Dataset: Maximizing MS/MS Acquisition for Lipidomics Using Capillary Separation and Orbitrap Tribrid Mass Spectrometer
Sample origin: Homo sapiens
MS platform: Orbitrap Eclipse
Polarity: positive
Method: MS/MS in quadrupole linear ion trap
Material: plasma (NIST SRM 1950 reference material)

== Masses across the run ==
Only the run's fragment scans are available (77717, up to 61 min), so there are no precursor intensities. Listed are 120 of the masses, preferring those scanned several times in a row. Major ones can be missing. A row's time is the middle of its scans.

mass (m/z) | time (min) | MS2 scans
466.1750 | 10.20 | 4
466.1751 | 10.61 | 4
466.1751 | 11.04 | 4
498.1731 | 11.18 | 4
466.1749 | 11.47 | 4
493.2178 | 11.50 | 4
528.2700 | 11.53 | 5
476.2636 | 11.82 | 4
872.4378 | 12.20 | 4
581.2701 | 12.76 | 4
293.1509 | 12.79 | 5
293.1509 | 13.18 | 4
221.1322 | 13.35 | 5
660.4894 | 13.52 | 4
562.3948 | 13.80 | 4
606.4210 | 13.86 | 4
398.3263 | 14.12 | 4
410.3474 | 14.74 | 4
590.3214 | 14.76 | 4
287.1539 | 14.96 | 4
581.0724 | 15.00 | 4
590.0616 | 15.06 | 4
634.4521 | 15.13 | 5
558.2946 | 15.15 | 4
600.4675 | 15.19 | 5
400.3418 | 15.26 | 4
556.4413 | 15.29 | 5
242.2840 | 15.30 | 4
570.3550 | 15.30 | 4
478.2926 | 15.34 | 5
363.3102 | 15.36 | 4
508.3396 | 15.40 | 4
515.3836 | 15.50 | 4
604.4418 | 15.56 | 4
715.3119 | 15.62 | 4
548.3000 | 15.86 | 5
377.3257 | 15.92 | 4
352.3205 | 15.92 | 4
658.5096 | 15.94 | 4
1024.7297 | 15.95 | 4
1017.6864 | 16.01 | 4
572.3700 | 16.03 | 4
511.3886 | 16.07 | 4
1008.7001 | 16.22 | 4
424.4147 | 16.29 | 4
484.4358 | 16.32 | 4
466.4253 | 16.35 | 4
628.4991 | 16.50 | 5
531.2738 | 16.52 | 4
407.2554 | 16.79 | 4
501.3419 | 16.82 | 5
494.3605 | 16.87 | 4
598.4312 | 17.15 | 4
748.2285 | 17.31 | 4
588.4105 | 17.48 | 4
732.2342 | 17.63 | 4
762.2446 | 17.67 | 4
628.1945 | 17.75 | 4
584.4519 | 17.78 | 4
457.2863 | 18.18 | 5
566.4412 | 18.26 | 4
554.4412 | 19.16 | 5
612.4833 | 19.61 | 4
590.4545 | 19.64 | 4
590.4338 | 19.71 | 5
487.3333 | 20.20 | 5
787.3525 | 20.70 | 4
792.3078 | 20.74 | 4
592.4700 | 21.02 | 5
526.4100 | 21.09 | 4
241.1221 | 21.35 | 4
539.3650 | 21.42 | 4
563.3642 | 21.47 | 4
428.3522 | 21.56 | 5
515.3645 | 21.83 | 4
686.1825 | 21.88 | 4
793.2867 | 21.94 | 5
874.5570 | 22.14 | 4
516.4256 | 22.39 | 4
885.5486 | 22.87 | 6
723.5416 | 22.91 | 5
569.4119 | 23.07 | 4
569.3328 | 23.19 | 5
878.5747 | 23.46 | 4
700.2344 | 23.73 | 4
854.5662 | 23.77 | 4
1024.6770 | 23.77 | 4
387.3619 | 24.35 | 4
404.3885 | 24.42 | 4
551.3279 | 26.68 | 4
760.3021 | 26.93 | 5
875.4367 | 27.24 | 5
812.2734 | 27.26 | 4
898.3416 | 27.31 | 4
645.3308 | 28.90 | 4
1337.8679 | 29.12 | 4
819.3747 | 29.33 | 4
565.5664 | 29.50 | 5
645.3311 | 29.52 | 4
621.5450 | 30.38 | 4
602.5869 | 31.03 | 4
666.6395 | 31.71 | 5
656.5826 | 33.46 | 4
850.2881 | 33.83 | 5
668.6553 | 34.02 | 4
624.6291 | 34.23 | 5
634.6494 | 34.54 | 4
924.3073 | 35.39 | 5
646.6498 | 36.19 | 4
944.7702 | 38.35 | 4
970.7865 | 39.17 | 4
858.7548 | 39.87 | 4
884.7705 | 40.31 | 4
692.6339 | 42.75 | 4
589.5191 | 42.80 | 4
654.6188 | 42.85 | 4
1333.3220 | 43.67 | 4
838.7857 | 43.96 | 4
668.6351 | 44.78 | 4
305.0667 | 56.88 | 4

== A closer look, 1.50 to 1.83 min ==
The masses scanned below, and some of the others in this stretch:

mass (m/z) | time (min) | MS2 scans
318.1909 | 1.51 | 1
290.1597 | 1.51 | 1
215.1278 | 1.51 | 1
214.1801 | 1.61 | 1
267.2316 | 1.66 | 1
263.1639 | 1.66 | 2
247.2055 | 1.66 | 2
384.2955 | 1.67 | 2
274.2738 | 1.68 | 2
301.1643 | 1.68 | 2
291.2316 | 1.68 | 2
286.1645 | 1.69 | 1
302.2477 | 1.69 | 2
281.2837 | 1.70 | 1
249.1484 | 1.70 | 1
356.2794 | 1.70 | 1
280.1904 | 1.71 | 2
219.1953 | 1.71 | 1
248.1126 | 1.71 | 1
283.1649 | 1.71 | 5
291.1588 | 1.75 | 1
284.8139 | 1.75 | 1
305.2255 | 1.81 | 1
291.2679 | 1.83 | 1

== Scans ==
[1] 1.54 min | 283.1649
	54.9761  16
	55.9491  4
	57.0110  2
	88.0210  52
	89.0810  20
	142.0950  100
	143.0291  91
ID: Best ion formula, uncertain: C14H23N2O4+. This scan alone may not settle the call. Much of the strong signal is not assigned to this ion.

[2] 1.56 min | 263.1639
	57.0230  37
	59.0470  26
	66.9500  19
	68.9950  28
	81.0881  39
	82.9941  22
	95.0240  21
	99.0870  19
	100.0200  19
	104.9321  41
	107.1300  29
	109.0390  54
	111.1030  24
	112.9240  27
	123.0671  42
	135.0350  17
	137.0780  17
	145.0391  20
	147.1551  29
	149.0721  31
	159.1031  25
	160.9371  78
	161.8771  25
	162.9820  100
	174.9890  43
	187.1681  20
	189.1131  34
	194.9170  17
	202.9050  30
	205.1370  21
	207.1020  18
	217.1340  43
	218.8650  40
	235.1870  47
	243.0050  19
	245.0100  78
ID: Not annotated.

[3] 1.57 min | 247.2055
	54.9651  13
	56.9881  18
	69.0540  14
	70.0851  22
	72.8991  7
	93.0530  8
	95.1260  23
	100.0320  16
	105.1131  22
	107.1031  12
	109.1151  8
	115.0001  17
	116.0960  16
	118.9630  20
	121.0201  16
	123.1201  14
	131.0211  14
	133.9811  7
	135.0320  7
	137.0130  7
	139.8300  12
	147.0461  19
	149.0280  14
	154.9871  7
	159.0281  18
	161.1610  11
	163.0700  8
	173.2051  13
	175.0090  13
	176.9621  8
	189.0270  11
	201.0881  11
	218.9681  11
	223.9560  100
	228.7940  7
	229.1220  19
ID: Neutral losses: C2H2O3 to 173.2051.

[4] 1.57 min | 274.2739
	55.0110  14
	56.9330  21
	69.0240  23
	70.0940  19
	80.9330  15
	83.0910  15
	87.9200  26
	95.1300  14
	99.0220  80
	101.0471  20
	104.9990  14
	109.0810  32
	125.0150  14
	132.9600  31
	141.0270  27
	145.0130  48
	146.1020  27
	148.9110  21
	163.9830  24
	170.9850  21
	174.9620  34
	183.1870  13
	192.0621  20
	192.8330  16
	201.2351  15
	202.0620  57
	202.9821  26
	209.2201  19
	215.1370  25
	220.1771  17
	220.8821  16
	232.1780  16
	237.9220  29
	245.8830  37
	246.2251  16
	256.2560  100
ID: Best ion formula, uncertain: C16H36NO2+.

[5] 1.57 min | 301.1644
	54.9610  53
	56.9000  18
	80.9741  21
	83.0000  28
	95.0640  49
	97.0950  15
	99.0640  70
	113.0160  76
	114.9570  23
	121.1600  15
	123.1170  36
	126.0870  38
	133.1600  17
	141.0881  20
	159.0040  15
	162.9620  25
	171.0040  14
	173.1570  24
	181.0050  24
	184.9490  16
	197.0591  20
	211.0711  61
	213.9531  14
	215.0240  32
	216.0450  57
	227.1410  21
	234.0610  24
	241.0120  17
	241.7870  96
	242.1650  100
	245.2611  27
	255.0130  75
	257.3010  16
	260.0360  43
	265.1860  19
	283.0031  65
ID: Neutral losses: HCl to 265.1860.

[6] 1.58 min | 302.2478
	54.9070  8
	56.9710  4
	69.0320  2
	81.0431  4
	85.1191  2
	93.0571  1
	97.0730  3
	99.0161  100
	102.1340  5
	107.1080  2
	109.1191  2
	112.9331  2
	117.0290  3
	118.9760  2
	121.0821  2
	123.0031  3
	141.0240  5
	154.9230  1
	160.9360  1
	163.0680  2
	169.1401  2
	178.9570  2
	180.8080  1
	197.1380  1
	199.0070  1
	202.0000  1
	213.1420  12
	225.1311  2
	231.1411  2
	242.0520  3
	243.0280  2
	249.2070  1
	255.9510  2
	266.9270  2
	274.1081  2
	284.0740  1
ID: Best ion formula, uncertain: C20H32NO+. Much of the strong signal is not assigned to this ion.

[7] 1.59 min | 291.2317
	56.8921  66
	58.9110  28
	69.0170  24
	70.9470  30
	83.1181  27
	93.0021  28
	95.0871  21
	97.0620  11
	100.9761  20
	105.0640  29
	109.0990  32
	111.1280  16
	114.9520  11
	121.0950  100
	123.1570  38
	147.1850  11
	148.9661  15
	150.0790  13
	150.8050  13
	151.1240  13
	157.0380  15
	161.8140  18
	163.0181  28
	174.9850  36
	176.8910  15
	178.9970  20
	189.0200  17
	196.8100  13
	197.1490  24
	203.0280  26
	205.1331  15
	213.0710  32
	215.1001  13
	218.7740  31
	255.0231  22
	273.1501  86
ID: Best ion formula, uncertain: C19H31O2+. Much of the strong signal is not assigned to this ion.

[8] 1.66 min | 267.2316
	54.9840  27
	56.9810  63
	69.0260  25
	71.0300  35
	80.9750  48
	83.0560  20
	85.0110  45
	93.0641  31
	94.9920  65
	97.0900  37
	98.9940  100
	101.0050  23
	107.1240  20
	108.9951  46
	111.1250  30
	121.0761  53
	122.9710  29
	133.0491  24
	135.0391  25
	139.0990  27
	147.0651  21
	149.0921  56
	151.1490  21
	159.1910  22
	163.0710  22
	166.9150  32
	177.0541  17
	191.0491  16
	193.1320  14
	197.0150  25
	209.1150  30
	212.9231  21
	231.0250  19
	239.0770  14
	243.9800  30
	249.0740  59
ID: No confident match or formula.

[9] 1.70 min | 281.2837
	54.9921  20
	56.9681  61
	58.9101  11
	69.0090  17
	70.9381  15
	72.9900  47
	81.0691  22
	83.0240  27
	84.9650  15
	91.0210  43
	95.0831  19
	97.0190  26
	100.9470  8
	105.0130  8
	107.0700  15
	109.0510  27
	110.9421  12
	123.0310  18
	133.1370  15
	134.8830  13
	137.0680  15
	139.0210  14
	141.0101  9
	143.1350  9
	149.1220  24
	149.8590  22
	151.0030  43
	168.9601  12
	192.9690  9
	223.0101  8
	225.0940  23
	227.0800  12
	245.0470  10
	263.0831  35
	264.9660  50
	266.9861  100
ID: No confident match or formula.

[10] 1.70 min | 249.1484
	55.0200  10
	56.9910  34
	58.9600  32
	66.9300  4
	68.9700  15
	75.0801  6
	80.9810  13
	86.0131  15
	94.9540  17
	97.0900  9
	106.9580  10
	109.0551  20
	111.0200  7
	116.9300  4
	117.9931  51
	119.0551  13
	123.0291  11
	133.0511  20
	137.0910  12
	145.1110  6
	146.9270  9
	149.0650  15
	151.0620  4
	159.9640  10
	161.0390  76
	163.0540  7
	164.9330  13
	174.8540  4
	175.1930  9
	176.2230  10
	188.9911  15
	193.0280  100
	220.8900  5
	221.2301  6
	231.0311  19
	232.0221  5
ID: Best ion formula, uncertain: C15H21O3+. Much of the strong signal is not assigned to this ion.

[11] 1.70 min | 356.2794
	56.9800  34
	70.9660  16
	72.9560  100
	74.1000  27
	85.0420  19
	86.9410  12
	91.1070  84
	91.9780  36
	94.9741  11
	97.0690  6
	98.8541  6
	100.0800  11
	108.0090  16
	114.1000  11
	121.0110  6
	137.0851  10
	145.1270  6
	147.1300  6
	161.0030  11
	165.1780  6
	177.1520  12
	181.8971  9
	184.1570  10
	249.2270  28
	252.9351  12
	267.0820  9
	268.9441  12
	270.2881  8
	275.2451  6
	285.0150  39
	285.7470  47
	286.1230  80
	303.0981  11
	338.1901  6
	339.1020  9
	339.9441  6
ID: Best ion formula, uncertain: C20H38NO4+. Much of the strong signal is not assigned to this ion.

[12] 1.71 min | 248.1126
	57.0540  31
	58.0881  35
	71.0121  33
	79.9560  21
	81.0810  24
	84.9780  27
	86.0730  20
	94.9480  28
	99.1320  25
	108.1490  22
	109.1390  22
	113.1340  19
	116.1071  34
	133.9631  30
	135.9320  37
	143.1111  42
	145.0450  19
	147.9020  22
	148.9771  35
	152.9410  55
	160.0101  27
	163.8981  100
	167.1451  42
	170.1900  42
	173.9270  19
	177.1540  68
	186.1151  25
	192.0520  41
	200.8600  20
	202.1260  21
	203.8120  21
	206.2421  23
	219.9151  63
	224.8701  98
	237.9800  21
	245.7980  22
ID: No annotation.

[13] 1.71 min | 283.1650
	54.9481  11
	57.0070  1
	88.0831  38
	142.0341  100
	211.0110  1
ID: Best ion formula, uncertain: C14H23N2O4+. This scan alone may not settle the call. Much of the strong signal is not assigned to this ion.

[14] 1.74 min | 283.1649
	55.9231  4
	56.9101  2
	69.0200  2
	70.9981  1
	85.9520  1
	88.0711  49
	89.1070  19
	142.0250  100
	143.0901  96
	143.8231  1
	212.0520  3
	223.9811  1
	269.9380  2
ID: Best ion formula, uncertain: C14H23N2O4+. This scan alone may not settle the call. Much of the strong signal is not assigned to this ion.

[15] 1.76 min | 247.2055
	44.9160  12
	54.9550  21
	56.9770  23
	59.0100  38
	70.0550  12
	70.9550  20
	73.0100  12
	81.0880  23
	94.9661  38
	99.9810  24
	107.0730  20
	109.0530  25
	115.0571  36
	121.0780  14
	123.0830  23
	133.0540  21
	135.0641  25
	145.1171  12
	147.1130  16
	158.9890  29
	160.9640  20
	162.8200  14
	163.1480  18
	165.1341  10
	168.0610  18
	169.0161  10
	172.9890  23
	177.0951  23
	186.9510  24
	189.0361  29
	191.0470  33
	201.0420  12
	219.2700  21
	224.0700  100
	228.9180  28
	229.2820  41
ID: No annotation.

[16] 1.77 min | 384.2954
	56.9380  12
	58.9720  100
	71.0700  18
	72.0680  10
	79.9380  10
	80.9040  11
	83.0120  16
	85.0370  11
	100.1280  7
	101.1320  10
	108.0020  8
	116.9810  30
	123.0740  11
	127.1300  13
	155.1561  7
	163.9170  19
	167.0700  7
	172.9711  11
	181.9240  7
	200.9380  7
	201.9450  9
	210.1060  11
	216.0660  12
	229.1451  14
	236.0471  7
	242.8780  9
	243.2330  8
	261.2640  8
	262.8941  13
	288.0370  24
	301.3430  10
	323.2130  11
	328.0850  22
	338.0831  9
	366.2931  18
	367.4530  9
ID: No confident match or formula.

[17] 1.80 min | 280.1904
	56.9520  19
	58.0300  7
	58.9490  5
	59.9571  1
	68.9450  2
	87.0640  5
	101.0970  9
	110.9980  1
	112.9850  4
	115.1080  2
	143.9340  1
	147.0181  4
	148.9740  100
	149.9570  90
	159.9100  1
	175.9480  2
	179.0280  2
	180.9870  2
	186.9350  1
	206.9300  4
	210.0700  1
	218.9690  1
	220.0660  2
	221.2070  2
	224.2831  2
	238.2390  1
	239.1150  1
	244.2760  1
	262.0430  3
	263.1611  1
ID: Best ion formula, uncertain: C16H26NO3+. Much of the strong signal is not assigned to this ion.

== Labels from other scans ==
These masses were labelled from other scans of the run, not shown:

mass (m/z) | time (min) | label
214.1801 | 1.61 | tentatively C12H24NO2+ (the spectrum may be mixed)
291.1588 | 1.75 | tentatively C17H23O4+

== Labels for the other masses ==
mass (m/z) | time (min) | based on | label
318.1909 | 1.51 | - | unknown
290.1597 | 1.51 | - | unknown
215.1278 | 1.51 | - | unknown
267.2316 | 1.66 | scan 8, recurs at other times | unknown (perhaps background, or a peak's tail)
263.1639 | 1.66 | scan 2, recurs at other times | unknown (perhaps background, or a peak's tail)
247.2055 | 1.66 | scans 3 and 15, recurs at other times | unknown (perhaps background, or a peak's tail)
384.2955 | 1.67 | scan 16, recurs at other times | unknown (perhaps background, or a peak's tail)
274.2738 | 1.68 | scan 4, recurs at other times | tentatively C16H36NO2+ (perhaps background, or a peak's tail)
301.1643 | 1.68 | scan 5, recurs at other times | unknown (perhaps background, or a peak's tail)
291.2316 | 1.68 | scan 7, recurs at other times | tentatively C19H31O2+ (the spectrum may be mixed) (perhaps background, or a peak's tail)
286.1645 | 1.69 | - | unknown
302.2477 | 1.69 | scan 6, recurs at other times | tentatively C20H32NO+ (the spectrum may be mixed) (perhaps background, or a peak's tail)
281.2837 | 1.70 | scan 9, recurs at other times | unknown (perhaps background, or a peak's tail)
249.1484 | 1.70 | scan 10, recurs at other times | tentatively C15H21O3+ (the spectrum may be mixed) (perhaps background, or a peak's tail)
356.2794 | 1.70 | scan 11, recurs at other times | tentatively C20H38NO4+ (the spectrum may be mixed) (perhaps background, or a peak's tail)
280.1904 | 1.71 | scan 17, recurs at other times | tentatively C16H26NO3+ (the spectrum may be mixed) (perhaps background, or a peak's tail)
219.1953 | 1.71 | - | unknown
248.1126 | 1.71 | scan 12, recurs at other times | unknown (perhaps background, or a peak's tail)
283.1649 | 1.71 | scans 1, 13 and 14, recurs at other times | tentatively C14H23N2O4+ (the spectrum may be mixed) (perhaps background, or a peak's tail)
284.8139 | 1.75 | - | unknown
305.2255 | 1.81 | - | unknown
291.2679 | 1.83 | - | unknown